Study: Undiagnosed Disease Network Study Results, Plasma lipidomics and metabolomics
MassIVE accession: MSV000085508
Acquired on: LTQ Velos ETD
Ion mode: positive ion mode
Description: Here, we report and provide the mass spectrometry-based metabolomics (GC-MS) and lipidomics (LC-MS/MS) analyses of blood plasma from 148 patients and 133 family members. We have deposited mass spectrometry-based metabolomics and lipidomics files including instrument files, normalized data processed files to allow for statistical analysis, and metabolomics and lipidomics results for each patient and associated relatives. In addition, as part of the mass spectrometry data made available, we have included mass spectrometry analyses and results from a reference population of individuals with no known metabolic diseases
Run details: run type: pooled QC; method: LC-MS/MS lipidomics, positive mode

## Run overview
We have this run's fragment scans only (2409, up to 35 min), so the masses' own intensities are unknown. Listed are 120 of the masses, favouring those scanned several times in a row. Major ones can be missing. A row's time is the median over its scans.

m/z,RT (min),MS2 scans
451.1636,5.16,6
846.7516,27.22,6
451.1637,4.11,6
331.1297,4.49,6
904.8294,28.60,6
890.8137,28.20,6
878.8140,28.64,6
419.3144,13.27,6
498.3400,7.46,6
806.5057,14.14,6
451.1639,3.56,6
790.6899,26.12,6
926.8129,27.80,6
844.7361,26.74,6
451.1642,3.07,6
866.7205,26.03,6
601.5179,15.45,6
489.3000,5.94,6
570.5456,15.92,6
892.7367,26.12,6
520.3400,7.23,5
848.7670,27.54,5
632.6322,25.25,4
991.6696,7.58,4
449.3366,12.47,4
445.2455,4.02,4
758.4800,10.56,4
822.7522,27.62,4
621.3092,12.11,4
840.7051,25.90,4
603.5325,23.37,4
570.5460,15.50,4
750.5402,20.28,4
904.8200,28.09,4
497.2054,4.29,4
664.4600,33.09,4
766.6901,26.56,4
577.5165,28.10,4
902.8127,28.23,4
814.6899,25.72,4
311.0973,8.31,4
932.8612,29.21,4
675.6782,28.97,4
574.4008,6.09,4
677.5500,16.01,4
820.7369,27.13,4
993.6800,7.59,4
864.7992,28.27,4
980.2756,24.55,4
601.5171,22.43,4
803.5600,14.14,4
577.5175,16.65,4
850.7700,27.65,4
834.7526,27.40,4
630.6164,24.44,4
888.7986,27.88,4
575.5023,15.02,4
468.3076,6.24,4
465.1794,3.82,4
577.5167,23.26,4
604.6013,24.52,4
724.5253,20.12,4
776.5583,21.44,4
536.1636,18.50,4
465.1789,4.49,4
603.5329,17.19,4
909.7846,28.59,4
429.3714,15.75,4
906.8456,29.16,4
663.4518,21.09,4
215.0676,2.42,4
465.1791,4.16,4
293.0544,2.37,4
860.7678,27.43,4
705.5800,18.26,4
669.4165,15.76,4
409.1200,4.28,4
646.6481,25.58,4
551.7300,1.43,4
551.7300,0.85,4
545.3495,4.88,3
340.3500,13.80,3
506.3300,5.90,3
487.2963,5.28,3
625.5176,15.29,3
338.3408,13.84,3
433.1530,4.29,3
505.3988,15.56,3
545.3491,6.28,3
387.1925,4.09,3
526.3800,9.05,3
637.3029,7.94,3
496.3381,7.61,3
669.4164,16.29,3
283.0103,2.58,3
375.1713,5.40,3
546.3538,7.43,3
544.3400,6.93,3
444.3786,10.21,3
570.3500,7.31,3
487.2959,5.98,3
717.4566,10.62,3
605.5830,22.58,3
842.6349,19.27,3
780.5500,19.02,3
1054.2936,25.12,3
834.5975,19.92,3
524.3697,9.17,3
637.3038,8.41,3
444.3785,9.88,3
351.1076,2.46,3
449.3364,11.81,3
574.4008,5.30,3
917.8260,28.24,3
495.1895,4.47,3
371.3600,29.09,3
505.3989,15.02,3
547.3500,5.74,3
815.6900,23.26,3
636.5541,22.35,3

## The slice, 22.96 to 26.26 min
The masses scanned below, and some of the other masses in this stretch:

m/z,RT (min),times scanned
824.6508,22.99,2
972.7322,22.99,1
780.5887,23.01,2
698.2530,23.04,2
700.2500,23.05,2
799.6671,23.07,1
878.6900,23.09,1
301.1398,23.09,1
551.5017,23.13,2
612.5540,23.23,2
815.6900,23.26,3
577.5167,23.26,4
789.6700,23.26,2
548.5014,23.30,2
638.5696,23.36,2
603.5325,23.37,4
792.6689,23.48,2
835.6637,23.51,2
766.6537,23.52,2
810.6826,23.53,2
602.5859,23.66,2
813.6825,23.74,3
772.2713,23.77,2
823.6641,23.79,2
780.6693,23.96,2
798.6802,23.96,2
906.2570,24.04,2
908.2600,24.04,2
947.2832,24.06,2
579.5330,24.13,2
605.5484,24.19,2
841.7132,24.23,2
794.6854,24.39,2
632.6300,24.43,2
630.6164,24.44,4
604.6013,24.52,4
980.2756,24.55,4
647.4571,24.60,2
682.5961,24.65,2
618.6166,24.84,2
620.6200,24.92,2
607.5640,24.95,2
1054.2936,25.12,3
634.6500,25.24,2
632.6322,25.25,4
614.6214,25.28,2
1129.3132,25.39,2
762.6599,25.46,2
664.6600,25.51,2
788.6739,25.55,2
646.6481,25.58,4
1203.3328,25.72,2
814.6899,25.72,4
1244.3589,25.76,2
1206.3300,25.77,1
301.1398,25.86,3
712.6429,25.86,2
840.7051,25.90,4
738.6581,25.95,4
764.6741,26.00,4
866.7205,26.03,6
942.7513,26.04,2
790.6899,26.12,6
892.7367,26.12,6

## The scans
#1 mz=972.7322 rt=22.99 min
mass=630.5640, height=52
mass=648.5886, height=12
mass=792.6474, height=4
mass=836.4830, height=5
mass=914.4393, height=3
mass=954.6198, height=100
Ion formula probably C54H102NO13+. This scan alone may not settle the call. Much of the strong signal is not assigned to this ion.

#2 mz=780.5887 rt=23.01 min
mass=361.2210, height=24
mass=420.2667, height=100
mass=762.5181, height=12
The ion is C45H83NO7P+. This scan alone may not settle the call.

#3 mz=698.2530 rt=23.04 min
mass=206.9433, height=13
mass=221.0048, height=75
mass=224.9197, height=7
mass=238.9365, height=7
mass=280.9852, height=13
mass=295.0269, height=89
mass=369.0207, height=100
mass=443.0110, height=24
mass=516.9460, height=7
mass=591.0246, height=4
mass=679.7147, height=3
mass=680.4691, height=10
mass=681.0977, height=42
Likely siloxane background ion. This scan alone may not settle the call.

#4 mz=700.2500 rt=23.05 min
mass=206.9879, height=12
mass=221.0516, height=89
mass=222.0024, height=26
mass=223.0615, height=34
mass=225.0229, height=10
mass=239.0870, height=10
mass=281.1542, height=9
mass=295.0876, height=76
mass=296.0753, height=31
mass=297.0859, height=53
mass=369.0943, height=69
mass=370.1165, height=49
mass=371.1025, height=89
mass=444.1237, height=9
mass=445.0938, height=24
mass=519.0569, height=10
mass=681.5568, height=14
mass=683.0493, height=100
Likely siloxane background ion. This scan alone may not settle the call.

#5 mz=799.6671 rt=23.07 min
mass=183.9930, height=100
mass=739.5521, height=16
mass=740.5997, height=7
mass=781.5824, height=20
The ion is C46H92N2O6P+. This scan alone may not settle the call.

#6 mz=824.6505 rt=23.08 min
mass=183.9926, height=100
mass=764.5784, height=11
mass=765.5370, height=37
Ion formula probably C48H91NO7P+. This scan alone may not settle the call.

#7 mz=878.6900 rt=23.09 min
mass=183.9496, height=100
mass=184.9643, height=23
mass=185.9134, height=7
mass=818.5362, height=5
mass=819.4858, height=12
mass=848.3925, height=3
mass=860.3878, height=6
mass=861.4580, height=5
Ion formula probably C52H95NO7P+. The selected precursor is its M+2 isotope peak.

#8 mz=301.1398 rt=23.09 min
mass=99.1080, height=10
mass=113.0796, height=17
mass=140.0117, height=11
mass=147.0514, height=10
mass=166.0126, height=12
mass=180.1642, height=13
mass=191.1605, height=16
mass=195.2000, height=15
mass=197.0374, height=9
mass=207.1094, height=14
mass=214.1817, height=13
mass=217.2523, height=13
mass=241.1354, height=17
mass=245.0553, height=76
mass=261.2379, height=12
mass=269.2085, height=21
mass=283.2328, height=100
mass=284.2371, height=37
The ion is C16H22NaO4+. This ion alone may not settle the call.

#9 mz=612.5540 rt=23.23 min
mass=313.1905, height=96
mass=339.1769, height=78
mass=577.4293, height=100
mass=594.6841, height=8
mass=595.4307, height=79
The ion is C37H74NO5+. This scan alone may not settle the call. Much of the strong signal is not assigned to this ion.

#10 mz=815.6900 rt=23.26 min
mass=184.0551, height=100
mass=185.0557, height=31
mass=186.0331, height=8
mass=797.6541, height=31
Ion formula probably C47H94N2O6P+. The selected precursor is its M+2 isotope peak.

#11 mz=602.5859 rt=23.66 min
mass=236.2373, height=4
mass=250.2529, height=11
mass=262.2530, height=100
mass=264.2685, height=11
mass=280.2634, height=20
Peaks explained: 280.2634 C18H34NO+, 264.2685 C18H34N+, 262.2530 C18H32N+, 250.2529 C17H32N+, 236.2373 C16H30N+. The ion is C40H76NO2+.

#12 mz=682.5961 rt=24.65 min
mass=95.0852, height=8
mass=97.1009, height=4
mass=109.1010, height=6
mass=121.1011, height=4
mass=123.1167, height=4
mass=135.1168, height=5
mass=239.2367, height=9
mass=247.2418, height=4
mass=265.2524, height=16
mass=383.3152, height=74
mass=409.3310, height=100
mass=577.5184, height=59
Assigned product ions: 577.5184 C37H69O4+, 409.3310 C25H45O4+, 383.3152 C23H43O4+, 265.2524 C18H33O+, 239.2367 C16H31O+, 95.0852 C7H11+. triacylglycerol; TG 38:1; C41H76O6; [M+NH4]+.

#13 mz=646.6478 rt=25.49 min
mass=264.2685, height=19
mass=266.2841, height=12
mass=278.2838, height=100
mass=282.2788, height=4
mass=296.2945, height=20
Assigned product ions: 296.2945 C19H38NO+, 278.2838 C19H36N+, 266.2841 C18H36N+, 264.2685 C18H34N+. The ion is C43H84NO2+.

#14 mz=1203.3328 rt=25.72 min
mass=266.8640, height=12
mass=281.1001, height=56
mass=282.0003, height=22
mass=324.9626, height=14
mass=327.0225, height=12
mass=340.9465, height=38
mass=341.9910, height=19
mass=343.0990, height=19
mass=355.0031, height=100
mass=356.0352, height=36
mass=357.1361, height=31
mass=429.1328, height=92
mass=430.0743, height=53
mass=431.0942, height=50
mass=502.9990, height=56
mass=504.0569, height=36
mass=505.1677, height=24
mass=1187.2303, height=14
Likely siloxane background ion. This scan alone may not settle the call.

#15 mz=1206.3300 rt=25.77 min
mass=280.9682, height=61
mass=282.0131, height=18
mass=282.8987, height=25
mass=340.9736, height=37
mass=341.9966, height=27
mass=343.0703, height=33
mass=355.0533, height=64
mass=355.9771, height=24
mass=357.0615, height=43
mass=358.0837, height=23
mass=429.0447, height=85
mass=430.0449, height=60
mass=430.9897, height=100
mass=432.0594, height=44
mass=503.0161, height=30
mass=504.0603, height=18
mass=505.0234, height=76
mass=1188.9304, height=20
Likely siloxane background ion. This scan alone may not settle the call.

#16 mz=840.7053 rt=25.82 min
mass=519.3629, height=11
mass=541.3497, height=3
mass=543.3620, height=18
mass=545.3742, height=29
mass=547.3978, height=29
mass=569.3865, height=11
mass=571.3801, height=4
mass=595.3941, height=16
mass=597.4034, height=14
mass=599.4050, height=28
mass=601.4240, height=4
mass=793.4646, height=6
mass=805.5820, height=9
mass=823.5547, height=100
The ion is C53H94NO6+. This scan alone may not settle the call. Much of the strong signal is not assigned to this ion.

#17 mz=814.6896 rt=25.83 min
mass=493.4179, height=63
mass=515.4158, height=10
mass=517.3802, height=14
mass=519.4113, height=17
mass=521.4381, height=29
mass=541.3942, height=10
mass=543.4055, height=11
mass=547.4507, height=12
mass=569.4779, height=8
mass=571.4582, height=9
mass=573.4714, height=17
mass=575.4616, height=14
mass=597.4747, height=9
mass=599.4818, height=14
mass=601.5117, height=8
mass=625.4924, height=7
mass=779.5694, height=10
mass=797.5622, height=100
Fragment formulas: 569.4779 C34H65O6+, 543.4055 C34H55O5+. Ion formula probably C51H92NO6+. Much of the strong signal is not assigned to this ion.

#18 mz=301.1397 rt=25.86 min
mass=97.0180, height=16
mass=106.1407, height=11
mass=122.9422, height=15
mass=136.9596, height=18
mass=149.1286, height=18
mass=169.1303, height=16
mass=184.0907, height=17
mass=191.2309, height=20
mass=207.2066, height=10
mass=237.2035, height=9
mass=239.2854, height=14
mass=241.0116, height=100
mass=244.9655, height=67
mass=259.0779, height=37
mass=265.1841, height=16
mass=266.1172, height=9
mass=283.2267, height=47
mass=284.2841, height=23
Ion formula probably C16H22NaO4+. This scan alone may not settle the call.

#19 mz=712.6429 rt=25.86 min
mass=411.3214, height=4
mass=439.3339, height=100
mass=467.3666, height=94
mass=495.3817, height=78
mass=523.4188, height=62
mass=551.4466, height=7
The ion is C43H86NO6+. This scan alone may not settle the call. Much of the strong signal is not assigned to this ion.

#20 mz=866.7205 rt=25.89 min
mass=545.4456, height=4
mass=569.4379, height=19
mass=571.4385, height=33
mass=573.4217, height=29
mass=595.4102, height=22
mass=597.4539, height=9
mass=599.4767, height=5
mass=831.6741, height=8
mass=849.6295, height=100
The ion is C55H96NO6+. This scan alone may not settle the call. Much of the strong signal is not assigned to this ion.

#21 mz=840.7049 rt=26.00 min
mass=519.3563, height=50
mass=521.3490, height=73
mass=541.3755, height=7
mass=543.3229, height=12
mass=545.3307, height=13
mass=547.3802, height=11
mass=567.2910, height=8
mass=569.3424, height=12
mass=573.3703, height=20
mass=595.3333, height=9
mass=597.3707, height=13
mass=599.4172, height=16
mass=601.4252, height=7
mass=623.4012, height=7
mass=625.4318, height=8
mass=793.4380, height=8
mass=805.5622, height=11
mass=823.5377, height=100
Ion formula probably C53H94NO6+. Much of the strong signal is not assigned to this ion.

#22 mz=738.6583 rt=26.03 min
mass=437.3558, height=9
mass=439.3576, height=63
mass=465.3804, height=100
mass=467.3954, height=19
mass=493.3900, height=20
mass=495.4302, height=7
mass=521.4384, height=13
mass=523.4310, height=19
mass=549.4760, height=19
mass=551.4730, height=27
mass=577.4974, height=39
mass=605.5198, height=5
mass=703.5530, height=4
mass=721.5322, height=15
The ion is C45H88NO6+. This scan alone may not settle the call. Much of the strong signal is not assigned to this ion.

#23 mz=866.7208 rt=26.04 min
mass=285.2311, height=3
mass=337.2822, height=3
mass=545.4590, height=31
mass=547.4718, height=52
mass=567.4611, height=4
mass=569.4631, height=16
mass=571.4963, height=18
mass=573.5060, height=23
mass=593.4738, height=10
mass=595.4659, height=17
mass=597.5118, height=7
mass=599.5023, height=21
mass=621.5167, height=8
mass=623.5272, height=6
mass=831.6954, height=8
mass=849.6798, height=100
Peaks explained: 599.5023 C39H67O4+, 573.5060 C34H69O6+, 547.4718 C35H63O4+. Ion formula probably C55H96NO6+.

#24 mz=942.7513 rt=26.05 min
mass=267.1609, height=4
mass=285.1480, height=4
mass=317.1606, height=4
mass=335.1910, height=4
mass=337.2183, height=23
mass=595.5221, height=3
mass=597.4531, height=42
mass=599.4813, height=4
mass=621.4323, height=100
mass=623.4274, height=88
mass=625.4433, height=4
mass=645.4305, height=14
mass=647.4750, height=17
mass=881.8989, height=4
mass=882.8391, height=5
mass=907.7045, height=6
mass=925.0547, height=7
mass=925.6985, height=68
Fragments: 625.4433 C39H61O6+, 623.4274 C39H59O6+. Ion formula probably C61H100NO6+. Much of the strong signal is not assigned to this ion.

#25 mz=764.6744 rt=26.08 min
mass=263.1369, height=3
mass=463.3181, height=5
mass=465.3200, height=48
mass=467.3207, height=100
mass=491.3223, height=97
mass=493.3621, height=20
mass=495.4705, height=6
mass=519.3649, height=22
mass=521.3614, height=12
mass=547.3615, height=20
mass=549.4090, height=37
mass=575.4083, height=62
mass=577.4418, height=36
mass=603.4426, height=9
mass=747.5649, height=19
The ion is C47H90NO6+. This scan alone may not settle the call. Much of the strong signal is not assigned to this ion.

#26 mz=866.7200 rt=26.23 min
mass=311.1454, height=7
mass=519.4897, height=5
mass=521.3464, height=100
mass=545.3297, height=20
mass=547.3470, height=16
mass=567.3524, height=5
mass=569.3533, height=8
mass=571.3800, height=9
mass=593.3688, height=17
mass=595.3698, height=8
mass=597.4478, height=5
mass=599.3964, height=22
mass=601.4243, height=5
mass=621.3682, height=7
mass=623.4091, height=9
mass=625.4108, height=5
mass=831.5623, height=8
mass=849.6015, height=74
Ion formula probably C55H96NO6+. Much of the strong signal is not assigned to this ion.

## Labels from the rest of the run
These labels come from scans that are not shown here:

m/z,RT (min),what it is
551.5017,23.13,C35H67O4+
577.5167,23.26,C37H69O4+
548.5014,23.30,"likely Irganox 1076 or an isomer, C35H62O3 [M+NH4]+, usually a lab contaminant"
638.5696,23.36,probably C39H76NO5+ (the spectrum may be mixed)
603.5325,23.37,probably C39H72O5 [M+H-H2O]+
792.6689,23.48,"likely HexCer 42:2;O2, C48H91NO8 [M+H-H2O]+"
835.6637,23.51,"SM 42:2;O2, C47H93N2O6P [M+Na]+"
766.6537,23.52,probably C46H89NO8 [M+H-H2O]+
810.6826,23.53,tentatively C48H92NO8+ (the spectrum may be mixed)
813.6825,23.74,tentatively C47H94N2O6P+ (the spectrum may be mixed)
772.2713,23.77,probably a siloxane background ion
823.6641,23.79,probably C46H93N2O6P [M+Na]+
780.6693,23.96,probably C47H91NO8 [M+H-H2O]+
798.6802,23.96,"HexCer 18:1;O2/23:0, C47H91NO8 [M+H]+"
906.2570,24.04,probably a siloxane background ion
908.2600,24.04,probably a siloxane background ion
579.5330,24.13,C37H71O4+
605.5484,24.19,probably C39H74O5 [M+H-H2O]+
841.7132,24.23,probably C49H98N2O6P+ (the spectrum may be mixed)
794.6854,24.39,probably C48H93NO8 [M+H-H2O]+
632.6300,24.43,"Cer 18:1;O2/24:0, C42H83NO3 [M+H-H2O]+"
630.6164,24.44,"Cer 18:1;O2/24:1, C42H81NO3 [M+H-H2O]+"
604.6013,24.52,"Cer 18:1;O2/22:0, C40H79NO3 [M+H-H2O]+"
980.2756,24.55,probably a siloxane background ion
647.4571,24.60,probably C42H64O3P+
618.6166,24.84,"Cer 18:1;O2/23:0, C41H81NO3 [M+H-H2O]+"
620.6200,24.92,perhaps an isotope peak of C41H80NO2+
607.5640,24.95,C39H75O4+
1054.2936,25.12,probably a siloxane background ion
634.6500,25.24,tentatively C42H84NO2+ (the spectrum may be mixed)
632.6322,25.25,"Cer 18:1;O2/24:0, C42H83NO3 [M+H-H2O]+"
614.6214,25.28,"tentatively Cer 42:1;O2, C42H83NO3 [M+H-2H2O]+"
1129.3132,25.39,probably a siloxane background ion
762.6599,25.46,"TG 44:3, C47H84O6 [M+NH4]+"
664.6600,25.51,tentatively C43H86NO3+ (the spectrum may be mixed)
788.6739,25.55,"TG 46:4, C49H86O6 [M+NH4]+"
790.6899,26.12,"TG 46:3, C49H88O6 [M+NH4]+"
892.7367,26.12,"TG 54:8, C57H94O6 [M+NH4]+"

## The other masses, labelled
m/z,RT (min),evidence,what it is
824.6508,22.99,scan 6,tentatively C48H91NO7P+
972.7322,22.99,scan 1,tentatively C54H102NO13+ (the spectrum may be mixed)
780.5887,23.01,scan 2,probably C45H83NO7P+
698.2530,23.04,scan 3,probably a siloxane background ion
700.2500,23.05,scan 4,probably a siloxane background ion
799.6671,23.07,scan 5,probably C46H92N2O6P+
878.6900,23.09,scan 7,perhaps an isotope peak of C52H95NO7P+
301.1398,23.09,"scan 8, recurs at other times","probably C16H22NaO4+ (perhaps background, or a peak's tail)"
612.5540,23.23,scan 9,probably C37H74NO5+ (the spectrum may be mixed)
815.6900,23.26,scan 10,perhaps an isotope peak of C47H94N2O6P+
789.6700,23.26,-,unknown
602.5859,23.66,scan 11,C40H76NO2+
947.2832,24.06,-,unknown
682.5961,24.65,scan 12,"TG 38:1, C41H76O6 [M+NH4]+"
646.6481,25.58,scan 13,C43H84NO2+
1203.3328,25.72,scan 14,probably a siloxane background ion
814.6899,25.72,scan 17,tentatively C51H92NO6+ (the spectrum may be mixed)
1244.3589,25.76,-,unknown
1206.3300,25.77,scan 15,probably a siloxane background ion
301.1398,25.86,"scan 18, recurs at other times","tentatively C16H22NaO4+ (perhaps background, or a peak's tail)"
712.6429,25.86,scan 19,probably C43H86NO6+ (the spectrum may be mixed)
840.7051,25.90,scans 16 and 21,probably C53H94NO6+ (the spectrum may be mixed)
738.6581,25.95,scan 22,probably C45H88NO6+ (the spectrum may be mixed)
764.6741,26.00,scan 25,probably C47H90NO6+ (the spectrum may be mixed)
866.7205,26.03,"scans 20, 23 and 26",probably C55H96NO6+ (the spectrum may be mixed)
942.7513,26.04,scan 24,tentatively C61H100NO6+ (the spectrum may be mixed)